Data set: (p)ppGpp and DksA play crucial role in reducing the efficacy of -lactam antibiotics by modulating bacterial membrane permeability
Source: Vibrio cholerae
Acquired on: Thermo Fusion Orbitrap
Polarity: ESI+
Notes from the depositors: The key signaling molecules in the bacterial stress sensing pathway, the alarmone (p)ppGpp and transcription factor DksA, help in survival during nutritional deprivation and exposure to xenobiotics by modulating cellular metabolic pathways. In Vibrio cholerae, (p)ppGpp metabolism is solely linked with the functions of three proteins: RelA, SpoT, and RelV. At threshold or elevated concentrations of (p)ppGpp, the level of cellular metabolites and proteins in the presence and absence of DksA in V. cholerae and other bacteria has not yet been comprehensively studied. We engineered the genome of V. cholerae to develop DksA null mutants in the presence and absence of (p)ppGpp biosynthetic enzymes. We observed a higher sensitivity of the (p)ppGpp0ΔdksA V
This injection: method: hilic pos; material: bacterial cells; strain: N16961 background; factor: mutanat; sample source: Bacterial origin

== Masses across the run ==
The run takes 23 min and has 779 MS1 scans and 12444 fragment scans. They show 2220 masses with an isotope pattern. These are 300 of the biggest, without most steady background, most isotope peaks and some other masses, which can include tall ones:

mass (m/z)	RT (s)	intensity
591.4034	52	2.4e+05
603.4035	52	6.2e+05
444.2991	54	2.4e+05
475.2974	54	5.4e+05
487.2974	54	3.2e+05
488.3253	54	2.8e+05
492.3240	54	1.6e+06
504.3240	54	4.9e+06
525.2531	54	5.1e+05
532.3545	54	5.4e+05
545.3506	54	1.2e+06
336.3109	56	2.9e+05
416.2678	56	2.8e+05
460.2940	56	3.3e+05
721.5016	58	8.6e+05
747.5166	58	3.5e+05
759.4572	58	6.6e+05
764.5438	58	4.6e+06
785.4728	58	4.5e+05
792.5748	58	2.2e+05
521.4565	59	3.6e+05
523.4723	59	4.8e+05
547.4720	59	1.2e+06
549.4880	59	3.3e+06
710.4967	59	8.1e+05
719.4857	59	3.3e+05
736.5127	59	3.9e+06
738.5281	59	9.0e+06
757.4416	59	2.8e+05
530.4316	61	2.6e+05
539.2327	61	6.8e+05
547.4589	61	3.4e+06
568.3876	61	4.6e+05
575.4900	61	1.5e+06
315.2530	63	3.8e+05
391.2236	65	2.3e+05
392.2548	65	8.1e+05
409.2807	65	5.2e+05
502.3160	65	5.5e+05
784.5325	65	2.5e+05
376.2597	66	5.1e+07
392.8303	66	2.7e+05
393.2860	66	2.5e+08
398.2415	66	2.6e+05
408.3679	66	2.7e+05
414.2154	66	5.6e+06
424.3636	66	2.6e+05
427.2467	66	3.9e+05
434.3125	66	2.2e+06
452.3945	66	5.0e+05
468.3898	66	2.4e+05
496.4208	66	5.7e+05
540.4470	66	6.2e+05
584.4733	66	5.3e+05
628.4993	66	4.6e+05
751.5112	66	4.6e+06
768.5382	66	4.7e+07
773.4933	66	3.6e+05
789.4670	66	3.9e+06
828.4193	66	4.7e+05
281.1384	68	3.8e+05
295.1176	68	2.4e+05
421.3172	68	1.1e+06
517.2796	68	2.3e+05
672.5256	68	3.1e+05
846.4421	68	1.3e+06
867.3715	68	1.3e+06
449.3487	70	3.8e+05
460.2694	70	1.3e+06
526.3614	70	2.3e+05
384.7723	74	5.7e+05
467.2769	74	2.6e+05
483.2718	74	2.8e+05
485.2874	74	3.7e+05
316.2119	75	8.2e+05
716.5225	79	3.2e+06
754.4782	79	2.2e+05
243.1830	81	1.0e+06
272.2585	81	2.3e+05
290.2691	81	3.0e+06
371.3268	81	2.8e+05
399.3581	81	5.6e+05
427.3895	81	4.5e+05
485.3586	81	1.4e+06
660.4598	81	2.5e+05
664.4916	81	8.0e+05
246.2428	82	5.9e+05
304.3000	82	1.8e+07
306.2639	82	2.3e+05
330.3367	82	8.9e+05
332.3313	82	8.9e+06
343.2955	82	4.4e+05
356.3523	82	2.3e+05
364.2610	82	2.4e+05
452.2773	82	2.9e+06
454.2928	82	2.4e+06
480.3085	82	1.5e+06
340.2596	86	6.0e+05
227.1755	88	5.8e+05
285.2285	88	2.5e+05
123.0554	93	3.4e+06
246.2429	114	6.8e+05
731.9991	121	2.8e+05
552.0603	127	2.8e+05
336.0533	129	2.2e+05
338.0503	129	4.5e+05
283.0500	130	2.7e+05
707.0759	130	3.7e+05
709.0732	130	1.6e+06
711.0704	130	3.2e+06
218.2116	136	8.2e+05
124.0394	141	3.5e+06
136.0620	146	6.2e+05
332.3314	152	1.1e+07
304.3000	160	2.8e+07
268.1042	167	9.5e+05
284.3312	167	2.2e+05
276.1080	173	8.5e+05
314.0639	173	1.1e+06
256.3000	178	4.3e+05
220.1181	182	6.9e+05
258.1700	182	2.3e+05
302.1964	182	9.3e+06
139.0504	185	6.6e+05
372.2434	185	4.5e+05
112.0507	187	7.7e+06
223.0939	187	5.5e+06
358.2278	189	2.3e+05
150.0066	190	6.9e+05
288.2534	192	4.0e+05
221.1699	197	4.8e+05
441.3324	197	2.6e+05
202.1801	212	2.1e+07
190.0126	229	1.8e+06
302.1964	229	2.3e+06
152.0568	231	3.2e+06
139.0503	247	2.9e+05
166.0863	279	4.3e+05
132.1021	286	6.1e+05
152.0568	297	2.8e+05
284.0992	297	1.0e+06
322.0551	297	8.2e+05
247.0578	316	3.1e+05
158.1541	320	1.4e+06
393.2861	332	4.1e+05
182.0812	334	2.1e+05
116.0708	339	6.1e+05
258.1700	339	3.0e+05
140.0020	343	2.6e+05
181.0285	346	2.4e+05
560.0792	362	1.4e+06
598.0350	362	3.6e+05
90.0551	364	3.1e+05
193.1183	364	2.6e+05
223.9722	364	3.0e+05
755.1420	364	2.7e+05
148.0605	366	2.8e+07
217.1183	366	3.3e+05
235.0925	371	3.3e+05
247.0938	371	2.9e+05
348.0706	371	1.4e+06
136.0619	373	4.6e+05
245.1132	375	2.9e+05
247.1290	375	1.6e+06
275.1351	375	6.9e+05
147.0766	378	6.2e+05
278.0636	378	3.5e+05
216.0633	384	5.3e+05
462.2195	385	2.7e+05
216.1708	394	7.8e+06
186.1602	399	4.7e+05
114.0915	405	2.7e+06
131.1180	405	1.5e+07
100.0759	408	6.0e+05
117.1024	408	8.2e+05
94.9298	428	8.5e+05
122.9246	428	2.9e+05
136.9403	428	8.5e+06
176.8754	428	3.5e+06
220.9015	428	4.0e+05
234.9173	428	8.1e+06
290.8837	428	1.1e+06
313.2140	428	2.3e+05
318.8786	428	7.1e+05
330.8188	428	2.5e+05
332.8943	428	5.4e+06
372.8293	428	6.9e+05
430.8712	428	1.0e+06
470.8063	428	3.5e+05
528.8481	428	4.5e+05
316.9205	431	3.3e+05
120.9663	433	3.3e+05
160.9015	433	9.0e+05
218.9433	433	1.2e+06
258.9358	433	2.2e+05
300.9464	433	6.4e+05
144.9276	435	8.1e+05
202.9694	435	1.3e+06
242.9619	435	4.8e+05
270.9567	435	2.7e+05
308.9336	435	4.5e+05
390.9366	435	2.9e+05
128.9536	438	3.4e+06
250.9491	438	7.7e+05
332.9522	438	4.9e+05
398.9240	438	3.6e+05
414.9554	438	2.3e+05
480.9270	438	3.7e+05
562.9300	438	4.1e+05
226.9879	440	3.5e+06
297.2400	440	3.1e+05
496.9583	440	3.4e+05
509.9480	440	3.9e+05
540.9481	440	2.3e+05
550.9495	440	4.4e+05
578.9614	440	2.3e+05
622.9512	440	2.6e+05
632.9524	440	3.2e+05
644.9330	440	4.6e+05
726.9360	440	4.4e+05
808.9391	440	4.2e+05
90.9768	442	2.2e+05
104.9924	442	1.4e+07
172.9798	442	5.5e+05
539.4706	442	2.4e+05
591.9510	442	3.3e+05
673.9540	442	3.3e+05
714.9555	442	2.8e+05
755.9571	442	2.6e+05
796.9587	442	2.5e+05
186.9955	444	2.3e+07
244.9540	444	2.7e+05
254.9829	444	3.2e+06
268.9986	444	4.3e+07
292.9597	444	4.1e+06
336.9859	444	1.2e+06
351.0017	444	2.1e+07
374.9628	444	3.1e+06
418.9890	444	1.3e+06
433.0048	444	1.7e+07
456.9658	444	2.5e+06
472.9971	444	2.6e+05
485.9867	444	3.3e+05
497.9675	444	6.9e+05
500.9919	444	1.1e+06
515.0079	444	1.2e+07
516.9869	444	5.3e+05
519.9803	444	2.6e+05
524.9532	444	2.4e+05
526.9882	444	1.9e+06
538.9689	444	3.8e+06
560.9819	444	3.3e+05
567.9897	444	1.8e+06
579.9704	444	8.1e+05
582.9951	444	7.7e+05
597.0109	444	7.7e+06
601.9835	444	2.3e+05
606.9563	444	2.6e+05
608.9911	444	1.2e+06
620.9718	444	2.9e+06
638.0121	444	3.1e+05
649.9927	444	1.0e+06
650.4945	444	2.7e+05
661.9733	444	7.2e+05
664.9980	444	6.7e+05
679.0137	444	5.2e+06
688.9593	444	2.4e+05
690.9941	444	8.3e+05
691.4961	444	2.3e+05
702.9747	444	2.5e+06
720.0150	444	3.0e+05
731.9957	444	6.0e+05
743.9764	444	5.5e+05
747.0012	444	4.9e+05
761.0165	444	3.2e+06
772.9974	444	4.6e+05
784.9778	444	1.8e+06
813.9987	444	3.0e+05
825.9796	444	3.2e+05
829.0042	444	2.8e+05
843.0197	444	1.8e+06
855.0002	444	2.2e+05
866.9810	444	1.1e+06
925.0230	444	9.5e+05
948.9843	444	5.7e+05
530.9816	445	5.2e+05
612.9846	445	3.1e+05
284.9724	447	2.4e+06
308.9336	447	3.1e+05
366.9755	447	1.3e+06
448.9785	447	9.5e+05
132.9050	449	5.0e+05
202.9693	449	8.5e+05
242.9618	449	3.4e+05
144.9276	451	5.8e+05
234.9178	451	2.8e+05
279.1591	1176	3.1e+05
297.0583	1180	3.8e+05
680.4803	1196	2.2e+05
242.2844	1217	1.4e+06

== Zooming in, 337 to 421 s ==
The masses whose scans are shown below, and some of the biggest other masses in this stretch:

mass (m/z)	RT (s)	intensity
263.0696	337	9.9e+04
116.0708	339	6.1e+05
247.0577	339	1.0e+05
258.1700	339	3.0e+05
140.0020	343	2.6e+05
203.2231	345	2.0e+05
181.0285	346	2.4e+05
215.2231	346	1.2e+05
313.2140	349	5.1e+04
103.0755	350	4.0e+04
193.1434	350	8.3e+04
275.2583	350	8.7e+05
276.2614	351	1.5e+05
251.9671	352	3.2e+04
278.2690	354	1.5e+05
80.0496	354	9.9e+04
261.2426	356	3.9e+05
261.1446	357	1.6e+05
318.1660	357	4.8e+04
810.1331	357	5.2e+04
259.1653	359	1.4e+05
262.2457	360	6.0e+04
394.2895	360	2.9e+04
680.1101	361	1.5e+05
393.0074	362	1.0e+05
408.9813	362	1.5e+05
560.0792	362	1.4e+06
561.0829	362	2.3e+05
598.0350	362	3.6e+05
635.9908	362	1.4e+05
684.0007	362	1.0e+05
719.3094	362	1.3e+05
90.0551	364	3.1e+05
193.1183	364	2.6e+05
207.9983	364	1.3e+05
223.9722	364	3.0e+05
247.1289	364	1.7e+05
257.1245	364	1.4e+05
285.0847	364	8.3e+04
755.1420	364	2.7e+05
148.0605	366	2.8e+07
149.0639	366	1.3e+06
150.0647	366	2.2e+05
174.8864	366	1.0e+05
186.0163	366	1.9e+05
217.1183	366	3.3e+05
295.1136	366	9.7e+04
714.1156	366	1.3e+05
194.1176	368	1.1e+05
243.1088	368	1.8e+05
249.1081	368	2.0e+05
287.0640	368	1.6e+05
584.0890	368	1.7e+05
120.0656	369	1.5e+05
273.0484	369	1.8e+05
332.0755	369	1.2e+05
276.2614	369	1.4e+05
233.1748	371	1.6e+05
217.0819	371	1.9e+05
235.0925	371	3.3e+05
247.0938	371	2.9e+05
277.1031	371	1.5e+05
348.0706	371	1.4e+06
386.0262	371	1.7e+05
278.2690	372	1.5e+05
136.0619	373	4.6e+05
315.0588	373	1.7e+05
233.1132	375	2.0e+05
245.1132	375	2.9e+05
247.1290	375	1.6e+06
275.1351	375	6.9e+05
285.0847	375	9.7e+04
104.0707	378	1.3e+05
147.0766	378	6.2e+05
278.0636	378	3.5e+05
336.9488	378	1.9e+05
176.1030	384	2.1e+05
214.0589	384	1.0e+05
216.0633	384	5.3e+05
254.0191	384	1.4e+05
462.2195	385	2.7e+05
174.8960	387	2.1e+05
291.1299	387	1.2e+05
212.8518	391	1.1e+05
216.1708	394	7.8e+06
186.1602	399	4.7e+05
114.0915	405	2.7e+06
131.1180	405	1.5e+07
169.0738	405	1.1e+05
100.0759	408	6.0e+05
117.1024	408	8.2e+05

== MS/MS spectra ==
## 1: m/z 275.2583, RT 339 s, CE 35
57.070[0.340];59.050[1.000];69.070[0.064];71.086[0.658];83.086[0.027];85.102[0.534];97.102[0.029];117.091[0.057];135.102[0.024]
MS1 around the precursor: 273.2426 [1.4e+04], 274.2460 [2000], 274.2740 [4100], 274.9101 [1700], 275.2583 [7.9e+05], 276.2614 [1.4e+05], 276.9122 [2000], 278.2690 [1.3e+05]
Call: C16H35O3+; most likely C16H34O3 as [M+H]+. No structure assigned. Estimated probability 0.99.
Peak assignments: 117.091: C6H13O2+ | 85.102: C6H13+ | 71.086: C5H11+ | 69.070: C5H9+ | 59.050: C3H7O+ | 57.070: C4H9+
Structure candidates for C16H34O3 [M+H]+, most likely first: 1-(1-decoxypropan-2-yloxy)propan-2-ol, CCCCCCCCCCOCC(C)OCC(C)O (0.11) | CC(C)CCCC(C)CCOCC(C)OCC(C)O (in silico) (0.08) | not listed (0.81)

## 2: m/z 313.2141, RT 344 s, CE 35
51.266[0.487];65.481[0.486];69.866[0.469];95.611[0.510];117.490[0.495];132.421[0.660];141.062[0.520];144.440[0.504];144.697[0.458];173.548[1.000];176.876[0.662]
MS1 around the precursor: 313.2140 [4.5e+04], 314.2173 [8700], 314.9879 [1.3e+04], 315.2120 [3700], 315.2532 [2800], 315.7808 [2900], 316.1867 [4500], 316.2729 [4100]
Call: Composition C16H34KO3+; not identified further. Another ion of the same compound would help confirm this. Much of the strong signal is not assigned to this ion.

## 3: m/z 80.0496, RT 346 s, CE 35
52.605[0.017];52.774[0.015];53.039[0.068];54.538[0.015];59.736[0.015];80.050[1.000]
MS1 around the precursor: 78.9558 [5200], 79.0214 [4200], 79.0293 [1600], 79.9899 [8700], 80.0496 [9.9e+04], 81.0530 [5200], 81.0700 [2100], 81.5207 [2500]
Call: Composition C5H6N+; not identified further. This scan alone may not settle the call. Estimated probability 0.96.
Peak assignments: 80.050: C5H6N+ precursor | 53.039: C4H5+

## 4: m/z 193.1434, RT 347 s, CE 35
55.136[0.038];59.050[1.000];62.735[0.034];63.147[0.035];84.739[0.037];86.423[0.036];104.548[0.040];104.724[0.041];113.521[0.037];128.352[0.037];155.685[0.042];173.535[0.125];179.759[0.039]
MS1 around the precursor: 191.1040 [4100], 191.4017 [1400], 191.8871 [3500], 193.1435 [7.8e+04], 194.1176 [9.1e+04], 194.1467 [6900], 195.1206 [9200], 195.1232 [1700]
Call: C9H21O4+; most likely C9H20O4 as [M+H]+. No structure assigned. Estimated probability 0.91. Class: Organooxygen compounds. This scan alone may not settle the call.
Peak assignments: 59.050: C3H7O+
Structure candidates for C9H20O4 [M+H]+, most likely first: 2-[2-(2-hydroxypropoxy)propoxy]propan-1-ol, CC(O)COC(C)COC(C)CO (0.17) | 1-[2-(2-hydroxypropoxy)propoxy]propan-2-ol, CC(O)COCC(C)OCC(C)O (0.09) | 3-[3-(3-hydroxypropoxy)propoxy]propan-1-ol, OCCCOCCCOCCCO (0.06) | not listed (0.68)

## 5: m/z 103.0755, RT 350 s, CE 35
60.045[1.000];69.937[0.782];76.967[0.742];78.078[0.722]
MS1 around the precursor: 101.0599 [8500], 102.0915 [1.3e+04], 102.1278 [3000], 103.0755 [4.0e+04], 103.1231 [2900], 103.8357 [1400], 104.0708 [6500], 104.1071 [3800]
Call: Composition C5H11O2+; not identified further. Possibly formed in the source. Much of the strong signal is not assigned to this ion.

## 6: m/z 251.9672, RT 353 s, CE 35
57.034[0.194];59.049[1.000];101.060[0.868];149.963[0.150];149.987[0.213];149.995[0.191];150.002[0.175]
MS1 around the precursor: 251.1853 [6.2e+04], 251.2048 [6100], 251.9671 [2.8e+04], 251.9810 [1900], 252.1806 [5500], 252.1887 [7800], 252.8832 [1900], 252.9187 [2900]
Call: Formula: undetermined. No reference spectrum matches.

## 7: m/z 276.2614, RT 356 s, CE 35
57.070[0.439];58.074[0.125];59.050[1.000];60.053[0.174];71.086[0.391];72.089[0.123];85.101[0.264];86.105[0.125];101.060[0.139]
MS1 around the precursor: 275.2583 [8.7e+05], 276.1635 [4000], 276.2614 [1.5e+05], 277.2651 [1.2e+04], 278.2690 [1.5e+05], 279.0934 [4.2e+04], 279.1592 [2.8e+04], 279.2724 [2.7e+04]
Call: C16H35O3+; most likely C16H34O3 as [M+H]+. No structure assigned. The selected precursor is its M+1 isotope peak. Estimated probability 0.91.

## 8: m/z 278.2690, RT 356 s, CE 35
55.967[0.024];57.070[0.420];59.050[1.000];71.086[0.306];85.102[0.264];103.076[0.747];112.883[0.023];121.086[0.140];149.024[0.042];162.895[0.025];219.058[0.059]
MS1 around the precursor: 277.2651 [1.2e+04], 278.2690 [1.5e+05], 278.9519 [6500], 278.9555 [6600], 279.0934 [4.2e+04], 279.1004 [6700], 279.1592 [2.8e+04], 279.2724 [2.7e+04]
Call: Tentatively 1-[2-(2-methoxyethoxy)ethoxy]decane, CCCCCCCCCCOCCOCCOC or a related isomer (C15H32O3, [M+NH4]+). Estimated probability 0.52. Class: Organooxygen compounds.
Peak assignments: 121.086: C5H13O3+ | 103.076: C5H11O2+ | 85.102: C6H13+ | 71.086: C5H11+ | 59.050: C3H7O+ | 57.070: C4H9+

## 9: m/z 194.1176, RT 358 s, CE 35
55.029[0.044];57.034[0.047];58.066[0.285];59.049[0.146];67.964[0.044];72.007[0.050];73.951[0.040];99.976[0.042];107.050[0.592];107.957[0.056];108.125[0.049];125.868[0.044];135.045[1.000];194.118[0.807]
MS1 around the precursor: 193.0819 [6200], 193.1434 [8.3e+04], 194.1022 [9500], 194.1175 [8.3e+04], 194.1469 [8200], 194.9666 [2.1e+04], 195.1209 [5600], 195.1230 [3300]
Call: C11H16NO2+; most likely C11H16NO2 as [M]+. No structure assigned. Estimated probability 0.84.
Peak assignments: 194.118: C11H16NO2+ precursor | 135.045: C8H7O2+ | 107.050: C7H7O+ | 72.007: C2H2NO2+ | 59.049: C3H7O+ | 58.066: C3H8N+ | 57.034: C3H5O+
Structure candidates for C11H16NO2 [M]+, most likely first: (4-carboxyphenyl)methyl-trimethylazanium, C[N+](C)(C)Cc1ccc(C(=O)O)cc1 (0.55) | (3-carboxyphenyl)methyl-trimethylazanium, C[N+](C)(C)Cc1cccc(C(=O)O)c1 (0.06) | not listed (0.39)

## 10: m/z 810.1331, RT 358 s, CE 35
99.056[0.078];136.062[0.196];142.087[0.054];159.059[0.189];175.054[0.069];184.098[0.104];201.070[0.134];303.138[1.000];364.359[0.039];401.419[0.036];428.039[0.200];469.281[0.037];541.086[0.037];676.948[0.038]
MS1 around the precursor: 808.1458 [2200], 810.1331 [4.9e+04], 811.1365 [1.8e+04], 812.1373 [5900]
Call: C23H38N7O17P3S, [M+H]+: Acetyl-CoA or an isomer (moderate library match). CC(=O)SCCNC(=O)CCNC(=O)C(O)C(C)(C)COP(=O)(O)OP(=O)(O)OCC1OC(n2cnc3c(N)ncnc32)C(O)C1OP(=O)(O)O. (Fatty Acyls).
Peak assignments: 159.059: C6H11N2OS+ | 136.062: C5H6N5+

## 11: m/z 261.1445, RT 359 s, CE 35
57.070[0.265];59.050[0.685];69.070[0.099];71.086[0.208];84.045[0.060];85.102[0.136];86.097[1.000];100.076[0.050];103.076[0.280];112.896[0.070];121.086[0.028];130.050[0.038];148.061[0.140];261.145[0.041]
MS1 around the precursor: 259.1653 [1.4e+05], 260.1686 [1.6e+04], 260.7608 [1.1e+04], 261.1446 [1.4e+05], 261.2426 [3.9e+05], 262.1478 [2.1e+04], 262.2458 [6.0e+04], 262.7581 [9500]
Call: C11H21N2O5+; most likely C11H20N2O5 as [M+H]+. No structure assigned. Estimated probability 0.89. Class: Carboxylic acids and derivatives. The spectrum may be mixed.
Peak assignments: 261.145: C11H21N2O5+ precursor | 148.061: C5H10NO4+ | 103.076: C5H11O2+ | 100.076: C5H10NO+ | 86.097: C5H12N+ | 85.102: C6H13+ | 84.045: C4H6NO+ | 71.086: C5H11+ | 69.070: C5H9+ | 59.050: C3H7O+ | 57.070: C4H9+
Structure candidates for C11H20N2O5 [M+H]+, most likely first: Isoleucylglutamate, CCC(C)C(N)C(=O)NC(CCC(=O)O)C(=O)O (0.15) | Leu-Glu, CC(C)CC(N)C(=O)NC(CCC(=O)O)C(=O)O (0.14) | not listed (0.71)

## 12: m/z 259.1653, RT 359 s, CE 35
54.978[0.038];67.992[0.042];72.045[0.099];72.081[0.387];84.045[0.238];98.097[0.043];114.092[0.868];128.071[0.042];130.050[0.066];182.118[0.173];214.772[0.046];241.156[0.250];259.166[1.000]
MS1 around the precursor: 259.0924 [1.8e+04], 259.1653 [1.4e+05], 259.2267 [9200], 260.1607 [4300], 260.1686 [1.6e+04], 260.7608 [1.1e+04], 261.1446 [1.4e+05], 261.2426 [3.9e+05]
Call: C12H23N2O4+; most likely C12H22N2O4 as [M+H]+. No structure assigned. Estimated probability 0.86.
Peak assignments: 259.166: C12H23N2O4+ precursor | 241.156: C12H21N2O3+ | 182.118: C10H16NO2+ | 130.050: C5H8NO3+ | 128.071: C6H10NO2+ | 114.092: C6H12NO+ | 98.097: C6H12N+ | 84.045: C4H6NO+ | 72.081: C4H10N+ | 72.045: C3H6NO+

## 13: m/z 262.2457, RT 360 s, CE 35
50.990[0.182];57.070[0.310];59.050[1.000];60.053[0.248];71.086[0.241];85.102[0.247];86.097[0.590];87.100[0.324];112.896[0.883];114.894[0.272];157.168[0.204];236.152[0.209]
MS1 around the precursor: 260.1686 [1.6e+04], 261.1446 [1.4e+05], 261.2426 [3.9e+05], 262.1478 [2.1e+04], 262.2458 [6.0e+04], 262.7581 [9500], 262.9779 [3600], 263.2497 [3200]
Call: Formula: undetermined. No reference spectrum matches.

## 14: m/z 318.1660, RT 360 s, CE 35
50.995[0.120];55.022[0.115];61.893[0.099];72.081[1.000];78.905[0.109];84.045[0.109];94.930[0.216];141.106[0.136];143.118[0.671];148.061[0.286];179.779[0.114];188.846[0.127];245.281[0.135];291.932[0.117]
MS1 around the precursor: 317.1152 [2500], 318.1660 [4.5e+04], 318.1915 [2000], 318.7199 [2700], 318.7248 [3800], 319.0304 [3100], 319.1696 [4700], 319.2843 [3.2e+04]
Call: Tentatively Ala-Val-Glu, CC(N)C(=O)NC(C(=O)NC(CCC(=O)O)C(=O)O)C(C)C or a related isomer (C13H23N3O6, [M+H]+). Estimated probability 0.51.
Peak assignments: 148.061: C5H10NO4+ | 143.118: C7H15N2O+ | 84.045: C4H6NO+ | 72.081: C4H10N+
Structure candidates for C13H23N3O6 [M+H]+, most likely first: Ala-Val-Glu, CC(N)C(=O)NC(C(=O)NC(CCC(=O)O)C(=O)O)C(C)C (0.35) | Val-Ala-Glu, CC(NC(=O)C(N)C(C)C)C(=O)NC(CCC(=O)O)C(=O)O (0.20) | Val-Glu-Ala, CC(NC(=O)C(CCC(=O)O)NC(=O)C(N)C(C)C)C(=O)O (0.06) | not listed (0.39)

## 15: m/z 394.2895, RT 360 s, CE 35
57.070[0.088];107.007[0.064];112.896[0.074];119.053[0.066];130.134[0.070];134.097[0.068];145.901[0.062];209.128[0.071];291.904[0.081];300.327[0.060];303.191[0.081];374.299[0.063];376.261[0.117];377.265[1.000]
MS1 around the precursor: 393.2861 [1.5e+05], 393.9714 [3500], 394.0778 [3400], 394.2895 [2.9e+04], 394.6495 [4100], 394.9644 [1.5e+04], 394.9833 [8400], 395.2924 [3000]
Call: Best ion formula, uncertain: C21H37N4O3+. The selected precursor is its M+1 isotope peak. The spectrum may be mixed.

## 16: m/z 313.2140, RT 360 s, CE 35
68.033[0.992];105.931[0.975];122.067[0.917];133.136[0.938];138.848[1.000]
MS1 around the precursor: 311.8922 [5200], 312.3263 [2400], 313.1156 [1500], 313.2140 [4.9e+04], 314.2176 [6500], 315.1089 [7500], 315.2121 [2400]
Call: Composition C16H34KO3+; not identified further. Another ion of the same compound would help confirm this. Much of the strong signal is not assigned to this ion.

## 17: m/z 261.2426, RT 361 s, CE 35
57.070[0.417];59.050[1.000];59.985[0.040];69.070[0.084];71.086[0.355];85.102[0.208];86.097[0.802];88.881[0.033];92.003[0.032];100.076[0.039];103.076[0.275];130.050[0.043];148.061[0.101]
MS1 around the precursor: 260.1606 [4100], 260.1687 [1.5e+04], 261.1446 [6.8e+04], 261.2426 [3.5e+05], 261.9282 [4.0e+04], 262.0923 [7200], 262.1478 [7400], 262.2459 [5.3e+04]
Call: Formula: undetermined. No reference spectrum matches.

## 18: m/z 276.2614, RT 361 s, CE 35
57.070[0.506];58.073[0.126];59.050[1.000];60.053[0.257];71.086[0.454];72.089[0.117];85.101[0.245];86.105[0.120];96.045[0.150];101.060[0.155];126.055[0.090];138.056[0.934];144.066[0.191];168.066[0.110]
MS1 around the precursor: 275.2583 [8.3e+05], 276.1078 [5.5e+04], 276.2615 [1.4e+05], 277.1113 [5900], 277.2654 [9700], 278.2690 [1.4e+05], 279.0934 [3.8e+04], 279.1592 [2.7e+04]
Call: C16H35O3+; most likely C16H34O3 as [M+H]+. No structure assigned. The selected precursor is its M+1 isotope peak. Estimated probability 0.91.

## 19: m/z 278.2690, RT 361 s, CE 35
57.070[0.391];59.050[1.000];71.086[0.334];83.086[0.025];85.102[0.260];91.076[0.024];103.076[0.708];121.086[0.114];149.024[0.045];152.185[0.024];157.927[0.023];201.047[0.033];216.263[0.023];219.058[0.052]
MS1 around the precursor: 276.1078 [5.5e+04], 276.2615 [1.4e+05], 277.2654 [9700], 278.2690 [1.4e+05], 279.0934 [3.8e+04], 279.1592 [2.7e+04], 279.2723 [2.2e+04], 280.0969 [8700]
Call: Tentatively 1-[2-(2-methoxyethoxy)ethoxy]decane, CCCCCCCCCCOCCOCCOC or a related isomer (C15H32O3, [M+NH4]+). Estimated probability 0.52. Class: Organooxygen compounds.
Peak assignments: 121.086: C5H13O3+ | 103.076: C5H11O2+ | 85.102: C6H13+ | 71.086: C5H11+ | 59.050: C3H7O+ | 57.070: C4H9+

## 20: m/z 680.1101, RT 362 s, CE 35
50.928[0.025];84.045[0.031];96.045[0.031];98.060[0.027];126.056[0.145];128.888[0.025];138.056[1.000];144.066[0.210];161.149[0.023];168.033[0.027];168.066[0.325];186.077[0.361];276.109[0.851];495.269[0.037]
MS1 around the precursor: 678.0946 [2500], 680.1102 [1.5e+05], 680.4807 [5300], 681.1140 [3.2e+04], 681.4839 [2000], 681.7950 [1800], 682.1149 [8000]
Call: C20H32N3O19P2+; most likely C20H31N3O19P2 as [M+H]+. No structure assigned. Estimated probability 0.97. Class: Pyrimidine nucleotides.
Peak assignments: 186.077: C8H12NO4+ | 168.066: C8H10NO3+ | 144.066: C6H10NO3+ | 138.056: C7H8NO2+ | 126.056: C6H8NO2+
Structure candidates for C20H31N3O19P2 [M+H]+, most likely first: UDP-N-acetylmuramic acid, CC(=O)NC1C(OP(=O)(O)OP(=O)(O)OCC2OC(n3ccc(=O)[nH]c3=O)C(O)C2O)OC(CO)C(O)C1OC(C)C(=O)O (0.46) | CC(=O)NC1C(OP(=O)(O)OP(=O)(O)OCC2OC(n3ccc(=O)[nH]c3=O)C(O)C2O)OC(CO)C(O)C1OC(=O)CCO (0.07) | not listed (0.47)

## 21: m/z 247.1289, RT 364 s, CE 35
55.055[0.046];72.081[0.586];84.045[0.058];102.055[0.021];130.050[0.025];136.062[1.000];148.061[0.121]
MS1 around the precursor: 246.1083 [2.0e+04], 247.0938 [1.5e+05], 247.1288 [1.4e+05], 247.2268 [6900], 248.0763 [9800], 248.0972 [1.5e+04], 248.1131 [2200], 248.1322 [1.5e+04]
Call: Best ion formula, uncertain: C10H19N2O5+. This scan alone may not settle the call. The spectrum may be mixed.

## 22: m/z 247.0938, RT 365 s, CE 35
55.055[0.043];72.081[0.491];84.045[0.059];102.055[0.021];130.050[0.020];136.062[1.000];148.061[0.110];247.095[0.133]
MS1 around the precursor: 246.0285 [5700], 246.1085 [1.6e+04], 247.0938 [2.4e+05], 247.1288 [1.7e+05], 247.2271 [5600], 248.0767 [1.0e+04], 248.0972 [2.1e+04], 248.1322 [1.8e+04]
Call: Composition C10H11N6O2+; not identified further. This scan alone may not settle the call. Estimated probability 0.93.
Peak assignments: 247.095: C10H11N6O2+ precursor | 136.062: C5H6N5+ | 84.045: C4H6NO+ | 55.055: C4H7+
Structure candidates for C10H10N6O2 [M+H]+, most likely first: Nc1ncnc2c1ncn2C1CCC(=O)NC1=O (in silico) (0.08) | O=C1CCC(C(=O)Nc2ncnc3nc[nH]c23)N1 (in silico) (0.04) | not listed (0.88)

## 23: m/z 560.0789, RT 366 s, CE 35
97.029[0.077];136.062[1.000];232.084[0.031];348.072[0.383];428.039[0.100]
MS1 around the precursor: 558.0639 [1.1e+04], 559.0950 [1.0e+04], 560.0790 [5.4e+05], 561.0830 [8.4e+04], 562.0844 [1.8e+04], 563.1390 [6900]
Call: Adenosine 5'-diphosphoribose, Nc1ncnc2c1ncn2C1OC(COP(=O)(O)OP(=O)(O)OCC(O)C(O)C(O)C=O)C(O)C1O or a close isomer (C15H23N5O14P2, [M+H]+). Estimated probability 1.00. Class: Purine nucleotides.
Peak assignments: 428.039: C10H16N5O10P2+ | 136.062: C5H6N5+ | 97.029: C5H5O2+
Structure candidates for C15H23N5O14P2 [M+H]+, most likely first: Adenosine 5'-diphosphoribose, Nc1ncnc2c1ncn2C1OC(COP(=O)(O)OP(=O)(O)OCC2OC(O)C(O)C2O)C(O)C1O (0.13) | not listed (0.87)

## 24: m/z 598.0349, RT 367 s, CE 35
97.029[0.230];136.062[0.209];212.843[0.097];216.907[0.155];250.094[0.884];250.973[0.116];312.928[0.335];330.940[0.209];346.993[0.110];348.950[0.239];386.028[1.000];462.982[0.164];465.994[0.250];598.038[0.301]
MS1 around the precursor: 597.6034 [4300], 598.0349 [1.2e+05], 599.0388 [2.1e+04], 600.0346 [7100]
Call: Elutes with scan 23, and together they fit one molecule, C15H23N5O14P2, as [M+H]+ there and [M+K]+ here. That would make the ion C15H23KN5O14P2+.
Peak assignments: 598.038: C15H23KN5O14P2+ precursor | 250.094: C10H12N5O3+ | 136.062: C5H6N5+ | 97.029: C5H5O2+
Structure candidates for C15H23N5O14P2 [M+K]+, most likely first: Adenosine 5'-diphosphoribose, Nc1ncnc2c1ncn2C1OC(COP(=O)(O)OP(=O)(O)OCC2OC(O)C(O)C2O)C(O)C1O (0.10) | not listed (0.90)

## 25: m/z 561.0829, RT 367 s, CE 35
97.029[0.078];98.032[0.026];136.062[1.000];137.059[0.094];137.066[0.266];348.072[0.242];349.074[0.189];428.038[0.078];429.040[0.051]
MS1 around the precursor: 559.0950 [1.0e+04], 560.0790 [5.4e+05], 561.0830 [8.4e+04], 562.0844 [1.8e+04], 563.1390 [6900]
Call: Adenosine 5'-diphosphoribose, Nc1ncnc2c1ncn2C1OC(COP(=O)(O)OP(=O)(O)OCC(O)C(O)C(O)C=O)C(O)C1O or a close isomer (C15H23N5O14P2, [M+H]+). Estimated probability 0.93. Class: Purine nucleotides. The selected precursor is its M+1 isotope peak.

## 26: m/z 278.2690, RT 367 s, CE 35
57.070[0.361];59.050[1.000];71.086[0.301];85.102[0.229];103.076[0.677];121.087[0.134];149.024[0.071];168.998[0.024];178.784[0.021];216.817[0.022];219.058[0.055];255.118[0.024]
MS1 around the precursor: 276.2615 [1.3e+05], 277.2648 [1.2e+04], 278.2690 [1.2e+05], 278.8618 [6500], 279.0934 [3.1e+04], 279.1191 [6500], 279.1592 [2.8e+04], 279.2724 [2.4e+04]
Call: Tentatively 1-[2-(2-methoxyethoxy)ethoxy]decane, CCCCCCCCCCOCCOCCOC or a related isomer (C15H32O3, [M+NH4]+). Estimated probability 0.52. Class: Organooxygen compounds.
Peak assignments: 121.087: C5H13O3+ | 103.076: C5H11O2+ | 85.102: C6H13+ | 71.086: C5H11+ | 59.050: C3H7O+ | 57.070: C4H9+

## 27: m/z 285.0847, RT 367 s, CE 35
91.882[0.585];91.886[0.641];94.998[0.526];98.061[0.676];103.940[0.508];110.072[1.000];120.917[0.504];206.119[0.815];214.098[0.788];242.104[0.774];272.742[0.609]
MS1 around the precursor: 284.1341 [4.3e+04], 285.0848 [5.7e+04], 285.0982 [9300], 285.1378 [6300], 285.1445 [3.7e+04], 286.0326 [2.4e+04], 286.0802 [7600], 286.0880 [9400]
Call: Composition C10H18KN2O5+; not identified further. Another ion of the same compound would help confirm this.

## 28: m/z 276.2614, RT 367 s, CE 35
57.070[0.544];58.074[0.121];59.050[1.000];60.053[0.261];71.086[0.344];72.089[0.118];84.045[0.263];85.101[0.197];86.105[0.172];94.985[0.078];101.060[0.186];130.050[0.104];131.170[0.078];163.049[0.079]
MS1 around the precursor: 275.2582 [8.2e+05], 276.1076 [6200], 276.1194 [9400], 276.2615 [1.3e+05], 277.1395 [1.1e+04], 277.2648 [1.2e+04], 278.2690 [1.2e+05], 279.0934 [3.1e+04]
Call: C16H35O3+; most likely C16H34O3 as [M+H]+. No structure assigned. The selected precursor is its M+1 isotope peak. Estimated probability 0.92.

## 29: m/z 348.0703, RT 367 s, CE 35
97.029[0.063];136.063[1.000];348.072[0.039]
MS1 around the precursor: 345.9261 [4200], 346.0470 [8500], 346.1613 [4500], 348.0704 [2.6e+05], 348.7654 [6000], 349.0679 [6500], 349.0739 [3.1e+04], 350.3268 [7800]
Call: Tentatively adenosine 5'-monophosphate, Nc1ncnc2c1ncn2C1OC(COP(=O)(O)O)C(O)C1O or a related isomer (C10H14N5O7P, [M+H]+). Estimated probability 0.64.
Peak assignments: 348.072: C10H15N5O7P+ precursor | 136.063: C5H6N5+ | 97.029: C5H5O2+
Structure candidates, most likely first: adenosine 5'-monophosphate, Nc1ncnc2c1ncn2C1OC(COP(=O)(O)O)C(O)C1O as [M+H]+ (0.43) | 2'-Adenylic acid, Nc1ncnc2c1ncn2C1OC(CO)C(O)C1OP(=O)(O)O as [M+H]+ (0.10) | 3'-AMP, Nc1ncnc2c1ncn2C1OC(CO)C(OP(=O)(O)O)C1O as [M+H]+ (0.04) | Alpha-adenosine monophosphate, Nc1ncnc2ncn(C3OC(COP(=O)(O)O)C(O)C3O)c12 as [M+H]+ (0.03) | Nc1ncnc2c1ncn2C1OC(CO)C(O[P+](O)(O)O)C1O as [M]+ (0.03) | not listed (0.37)

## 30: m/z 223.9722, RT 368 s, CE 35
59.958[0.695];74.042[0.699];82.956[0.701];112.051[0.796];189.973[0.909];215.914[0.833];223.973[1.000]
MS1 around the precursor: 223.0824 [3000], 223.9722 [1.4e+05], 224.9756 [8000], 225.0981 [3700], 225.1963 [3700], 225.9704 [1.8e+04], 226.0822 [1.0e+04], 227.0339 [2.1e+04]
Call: Reads as inorganic or metal-containing ion. Estimated probability 0.65.

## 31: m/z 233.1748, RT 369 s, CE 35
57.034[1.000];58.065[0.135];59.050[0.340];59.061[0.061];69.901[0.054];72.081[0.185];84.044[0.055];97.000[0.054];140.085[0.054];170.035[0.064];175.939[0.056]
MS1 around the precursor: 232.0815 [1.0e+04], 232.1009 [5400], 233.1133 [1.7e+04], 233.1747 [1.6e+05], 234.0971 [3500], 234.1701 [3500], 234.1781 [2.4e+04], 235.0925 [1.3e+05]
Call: Composition C12H25O4+; not identified further. This scan alone may not settle the call. Estimated probability 0.95.
Peak assignments: 59.050: C3H7O+ | 57.034: C3H5O+
Structure candidates, most likely first: 3-[3-(3-prop-2-enoxypropoxy)propoxy]propan-1-ol, C=CCOCCCOCCCOCCCO as [M+H]+ (0.06) | Tetrapropylene glycol, CC(O)COC(C)COC(C)COC(C)CO as [M+H-H2O]+ (0.06) | CC=COC(C)COCC(C)OCC(C)O as [M+H]+ (in silico) (0.04) | not listed (0.84)

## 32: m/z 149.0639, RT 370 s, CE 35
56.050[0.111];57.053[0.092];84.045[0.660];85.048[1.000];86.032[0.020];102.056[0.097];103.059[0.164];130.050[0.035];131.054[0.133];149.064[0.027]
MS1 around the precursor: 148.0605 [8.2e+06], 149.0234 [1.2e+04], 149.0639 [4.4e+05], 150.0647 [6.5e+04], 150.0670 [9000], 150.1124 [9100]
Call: Composition C5H10NO4+; not identified further. The selected precursor is its M+1 isotope peak.

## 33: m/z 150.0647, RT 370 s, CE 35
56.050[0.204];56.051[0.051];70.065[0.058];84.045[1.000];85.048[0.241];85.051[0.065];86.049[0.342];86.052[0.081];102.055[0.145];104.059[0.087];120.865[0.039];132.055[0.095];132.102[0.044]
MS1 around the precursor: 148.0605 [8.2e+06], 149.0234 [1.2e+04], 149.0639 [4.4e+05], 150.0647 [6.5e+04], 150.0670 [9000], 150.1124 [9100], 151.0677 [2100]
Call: Losses from the precursor: CH2O2 + H2O to 86.049. Formula: undetermined. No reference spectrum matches.

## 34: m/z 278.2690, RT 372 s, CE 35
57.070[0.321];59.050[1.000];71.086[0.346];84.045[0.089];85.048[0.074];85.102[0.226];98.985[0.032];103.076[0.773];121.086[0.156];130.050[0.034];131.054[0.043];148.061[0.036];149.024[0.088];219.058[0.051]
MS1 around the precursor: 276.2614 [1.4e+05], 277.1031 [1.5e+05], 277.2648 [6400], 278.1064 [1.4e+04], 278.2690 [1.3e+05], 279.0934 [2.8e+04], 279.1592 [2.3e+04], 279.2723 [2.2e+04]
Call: Tentatively 1-[2-(2-methoxyethoxy)ethoxy]decane, CCCCCCCCCCOCCOCCOC or a related isomer (C15H32O3, [M+NH4]+). Estimated probability 0.52. Class: Organooxygen compounds.
Peak assignments: 121.086: C5H13O3+ | 103.076: C5H11O2+ | 85.102: C6H13+ | 71.086: C5H11+ | 59.050: C3H7O+ | 57.070: C4H9+

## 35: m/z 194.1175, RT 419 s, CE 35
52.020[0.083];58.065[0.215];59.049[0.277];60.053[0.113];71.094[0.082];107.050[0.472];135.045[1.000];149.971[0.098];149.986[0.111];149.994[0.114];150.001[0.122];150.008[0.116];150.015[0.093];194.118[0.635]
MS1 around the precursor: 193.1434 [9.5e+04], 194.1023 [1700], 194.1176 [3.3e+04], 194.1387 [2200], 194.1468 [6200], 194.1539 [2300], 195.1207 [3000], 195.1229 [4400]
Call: C11H16NO2+; most likely C11H15NO2 as [M+H]+. No structure assigned. Estimated probability 0.82.
Peak assignments: 194.118: C11H16NO2+ precursor | 135.045: C8H7O2+ | 107.050: C7H7O+ | 59.049: C3H7O+ | 58.065: C3H8N+

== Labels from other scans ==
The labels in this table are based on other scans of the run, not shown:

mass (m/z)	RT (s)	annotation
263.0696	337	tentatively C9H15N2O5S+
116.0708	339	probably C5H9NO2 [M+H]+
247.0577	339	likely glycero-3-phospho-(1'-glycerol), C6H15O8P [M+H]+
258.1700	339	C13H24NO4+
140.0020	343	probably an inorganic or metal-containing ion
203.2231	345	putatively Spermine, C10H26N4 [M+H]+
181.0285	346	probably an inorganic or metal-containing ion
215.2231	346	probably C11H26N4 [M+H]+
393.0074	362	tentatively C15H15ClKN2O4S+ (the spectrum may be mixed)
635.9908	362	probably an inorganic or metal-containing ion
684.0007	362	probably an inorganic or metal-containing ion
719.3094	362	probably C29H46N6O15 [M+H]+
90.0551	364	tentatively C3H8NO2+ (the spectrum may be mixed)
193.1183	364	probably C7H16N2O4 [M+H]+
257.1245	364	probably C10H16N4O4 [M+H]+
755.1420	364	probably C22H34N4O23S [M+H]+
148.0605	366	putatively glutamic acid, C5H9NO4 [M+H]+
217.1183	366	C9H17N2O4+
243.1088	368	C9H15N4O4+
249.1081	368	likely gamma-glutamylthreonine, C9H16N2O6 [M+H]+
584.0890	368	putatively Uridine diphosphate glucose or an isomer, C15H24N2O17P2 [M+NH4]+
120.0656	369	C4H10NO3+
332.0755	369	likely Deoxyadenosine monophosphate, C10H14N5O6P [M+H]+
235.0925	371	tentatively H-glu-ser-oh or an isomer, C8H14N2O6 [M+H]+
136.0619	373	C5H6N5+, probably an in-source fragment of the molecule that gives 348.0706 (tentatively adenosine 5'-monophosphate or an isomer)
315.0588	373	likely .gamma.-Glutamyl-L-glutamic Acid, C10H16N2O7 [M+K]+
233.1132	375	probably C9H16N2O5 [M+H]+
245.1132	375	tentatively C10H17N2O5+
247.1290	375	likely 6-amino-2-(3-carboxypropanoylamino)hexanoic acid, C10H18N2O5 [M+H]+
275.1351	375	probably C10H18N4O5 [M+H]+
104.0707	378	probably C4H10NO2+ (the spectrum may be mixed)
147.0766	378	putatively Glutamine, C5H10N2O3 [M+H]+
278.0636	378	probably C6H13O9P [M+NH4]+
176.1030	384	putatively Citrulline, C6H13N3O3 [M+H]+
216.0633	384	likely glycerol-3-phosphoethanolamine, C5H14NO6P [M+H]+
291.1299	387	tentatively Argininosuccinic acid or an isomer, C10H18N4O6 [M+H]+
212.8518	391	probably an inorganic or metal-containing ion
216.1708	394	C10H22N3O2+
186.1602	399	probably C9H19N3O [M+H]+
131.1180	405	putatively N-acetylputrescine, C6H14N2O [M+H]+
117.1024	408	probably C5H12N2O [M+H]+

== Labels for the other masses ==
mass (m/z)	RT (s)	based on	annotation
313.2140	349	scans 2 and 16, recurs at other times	probably C16H34KO3+ (the spectrum may be mixed) (perhaps background, or a peak's tail)
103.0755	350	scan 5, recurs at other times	probably C5H11O2+ (the spectrum may be mixed) (perhaps background, or a peak's tail)
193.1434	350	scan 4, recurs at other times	probably C9H20O4 [M+H]+ (perhaps background, or a peak's tail)
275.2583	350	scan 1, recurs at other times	probably C16H34O3 [M+H]+ (perhaps background, or a peak's tail)
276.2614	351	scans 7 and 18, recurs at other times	perhaps an isotope peak of C16H35O3+ (perhaps background, or a peak's tail)
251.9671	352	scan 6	unknown
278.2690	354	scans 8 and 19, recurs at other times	tentatively 1-[2-(2-methoxyethoxy)ethoxy]decane or an isomer, C15H32O3 [M+NH4]+, usually a lab contaminant (perhaps background, or a peak's tail)
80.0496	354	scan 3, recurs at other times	probably C5H6N+ (perhaps background, or a peak's tail)
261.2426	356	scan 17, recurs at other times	unknown (perhaps background, or a peak's tail)
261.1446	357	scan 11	probably C11H20N2O5 [M+H]+ (the spectrum may be mixed)
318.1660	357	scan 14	tentatively Ala-Val-Glu or an isomer, C13H23N3O6 [M+H]+
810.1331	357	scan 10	tentatively Acetyl-CoA or an isomer, C23H38N7O17P3S [M+H]+
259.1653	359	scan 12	probably C12H22N2O4 [M+H]+
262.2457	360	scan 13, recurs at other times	unknown (perhaps background, or a peak's tail)
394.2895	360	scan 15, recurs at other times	perhaps an isotope peak of C21H37N4O3+ (perhaps background, or a peak's tail)
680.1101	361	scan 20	probably C20H31N3O19P2 [M+H]+
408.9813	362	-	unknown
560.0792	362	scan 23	Adenosine 5'-diphosphoribose or an isomer, C15H23N5O14P2 [M+H]+
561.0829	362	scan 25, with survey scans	probably an isotope peak of 560.0792
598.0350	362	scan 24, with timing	probably [M+K]+ of the molecule that gives 560.0792 (Adenosine 5'-diphosphoribose or an isomer)
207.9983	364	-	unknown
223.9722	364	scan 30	probably an inorganic or metal-containing ion
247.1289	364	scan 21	tentatively C10H19N2O5+ (the spectrum may be mixed)
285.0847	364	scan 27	probably C10H18KN2O5+
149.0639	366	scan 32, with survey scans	probably an isotope peak of 148.0605
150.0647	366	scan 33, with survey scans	probably an isotope peak of 148.0605
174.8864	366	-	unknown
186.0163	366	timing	probably [M+K]+ of the molecule that gives 148.0605 (putatively glutamic acid)
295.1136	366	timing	probably [2M+H]+ of the molecule that gives 148.0605 (putatively glutamic acid)
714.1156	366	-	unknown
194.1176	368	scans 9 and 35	probably C11H16NO2 [M]+
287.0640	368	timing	probably [M+K]+ of the molecule that gives 249.1081 (likely gamma-glutamylthreonine)
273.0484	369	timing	probably [M+K]+ of the molecule that gives 235.0925 (tentatively H-glu-ser-oh or an isomer)
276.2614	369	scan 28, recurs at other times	perhaps an isotope peak of C16H35O3+ (perhaps background, or a peak's tail)
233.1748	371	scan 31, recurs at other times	probably C12H25O4+ (perhaps background, or a peak's tail)
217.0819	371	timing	probably [M+H-H2O]+ of the molecule that gives 235.0925 (tentatively H-glu-ser-oh or an isomer)
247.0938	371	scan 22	probably C10H11N6O2+
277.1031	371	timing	probably [M+H]+ of the molecule that gives 315.0588 (likely .gamma.-Glutamyl-L-glutamic Acid)
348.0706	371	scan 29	tentatively adenosine 5'-monophosphate or an isomer, C10H14N5O7P [M+H]+
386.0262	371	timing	probably [M+K]+ of the molecule that gives 348.0706 (tentatively adenosine 5'-monophosphate or an isomer)
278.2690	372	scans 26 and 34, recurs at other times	tentatively 1-[2-(2-methoxyethoxy)ethoxy]decane or an isomer, C15H32O3 [M+NH4]+, usually a lab contaminant (perhaps background, or a peak's tail)
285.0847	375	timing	probably [M+K]+ of the molecule that gives 247.1290 (C10H18N2O5)
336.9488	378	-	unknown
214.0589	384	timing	probably [M+K]+ of the molecule that gives 176.1030 (putatively Citrulline)
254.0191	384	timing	probably [M+K]+ of the molecule that gives 216.0633 (likely glycerol-3-phosphoethanolamine)
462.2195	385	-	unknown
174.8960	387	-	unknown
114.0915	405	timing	probably [M+H-NH3]+ of the molecule that gives 131.1180 (putatively N-acetylputrescine)
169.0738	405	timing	probably [M+K]+ of the molecule that gives 131.1180 (putatively N-acetylputrescine)
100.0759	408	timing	probably [M+H-NH3]+ of the molecule that gives 117.1024 (C5H12N2O)

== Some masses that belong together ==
- At 362 s, 2 masses probably come from one molecule, Adenosine 5'-diphosphoribose or an isomer (C15H23N5O14P2): 560.0792 [M+H]+ and 598.0350 [M+K]+.
- At 366 s, 3 masses probably come from one molecule, putatively glutamic acid (C5H9NO4): 148.0605 [M+H]+, 186.0163 [M+K]+ and 295.1136 [2M+H]+.
- At 368 s, 2 masses probably come from one molecule, likely gamma-glutamylthreonine (C9H16N2O6): 249.1081 [M+H]+ and 287.0640 [M+K]+.
- At 371 s, 3 masses probably come from one molecule, tentatively adenosine 5'-monophosphate or an isomer (C10H14N5O7P): 348.0706 [M+H]+, 386.0262 [M+K]+ and 136.0619 fragment.
- At 371 s, 3 masses probably come from one molecule, tentatively H-glu-ser-oh or an isomer (C8H14N2O6): 235.0925 [M+H]+, 273.0484 [M+K]+ and 217.0819 [M+H-H2O]+.
- At 373 s, 2 masses probably come from one molecule, likely .gamma.-Glutamyl-L-glutamic Acid (C10H16N2O7): 315.0588 [M+K]+ and 277.1031 [M+H]+.
- At 375 s, 2 masses probably come from one molecule, likely 6-amino-2-(3-carboxypropanoylamino)hexanoic acid (C10H18N2O5): 247.1290 [M+H]+ and 285.0847 [M+K]+.
- At 384 s, 2 masses probably come from one molecule, likely glycerol-3-phosphoethanolamine (C5H14NO6P): 216.0633 [M+H]+ and 254.0191 [M+K]+.
- At 384 s, 2 masses probably come from one molecule, putatively Citrulline (C6H13N3O3): 176.1030 [M+H]+ and 214.0589 [M+K]+.
- At 405 s, 3 masses probably come from one molecule, putatively N-acetylputrescine (C6H14N2O): 131.1180 [M+H]+, 169.0738 [M+K]+ and 114.0915 [M+H-NH3]+.
- At 408 s, 2 masses probably come from one molecule, C5H12N2O: 117.1024 [M+H]+ and 100.0759 [M+H-NH3]+.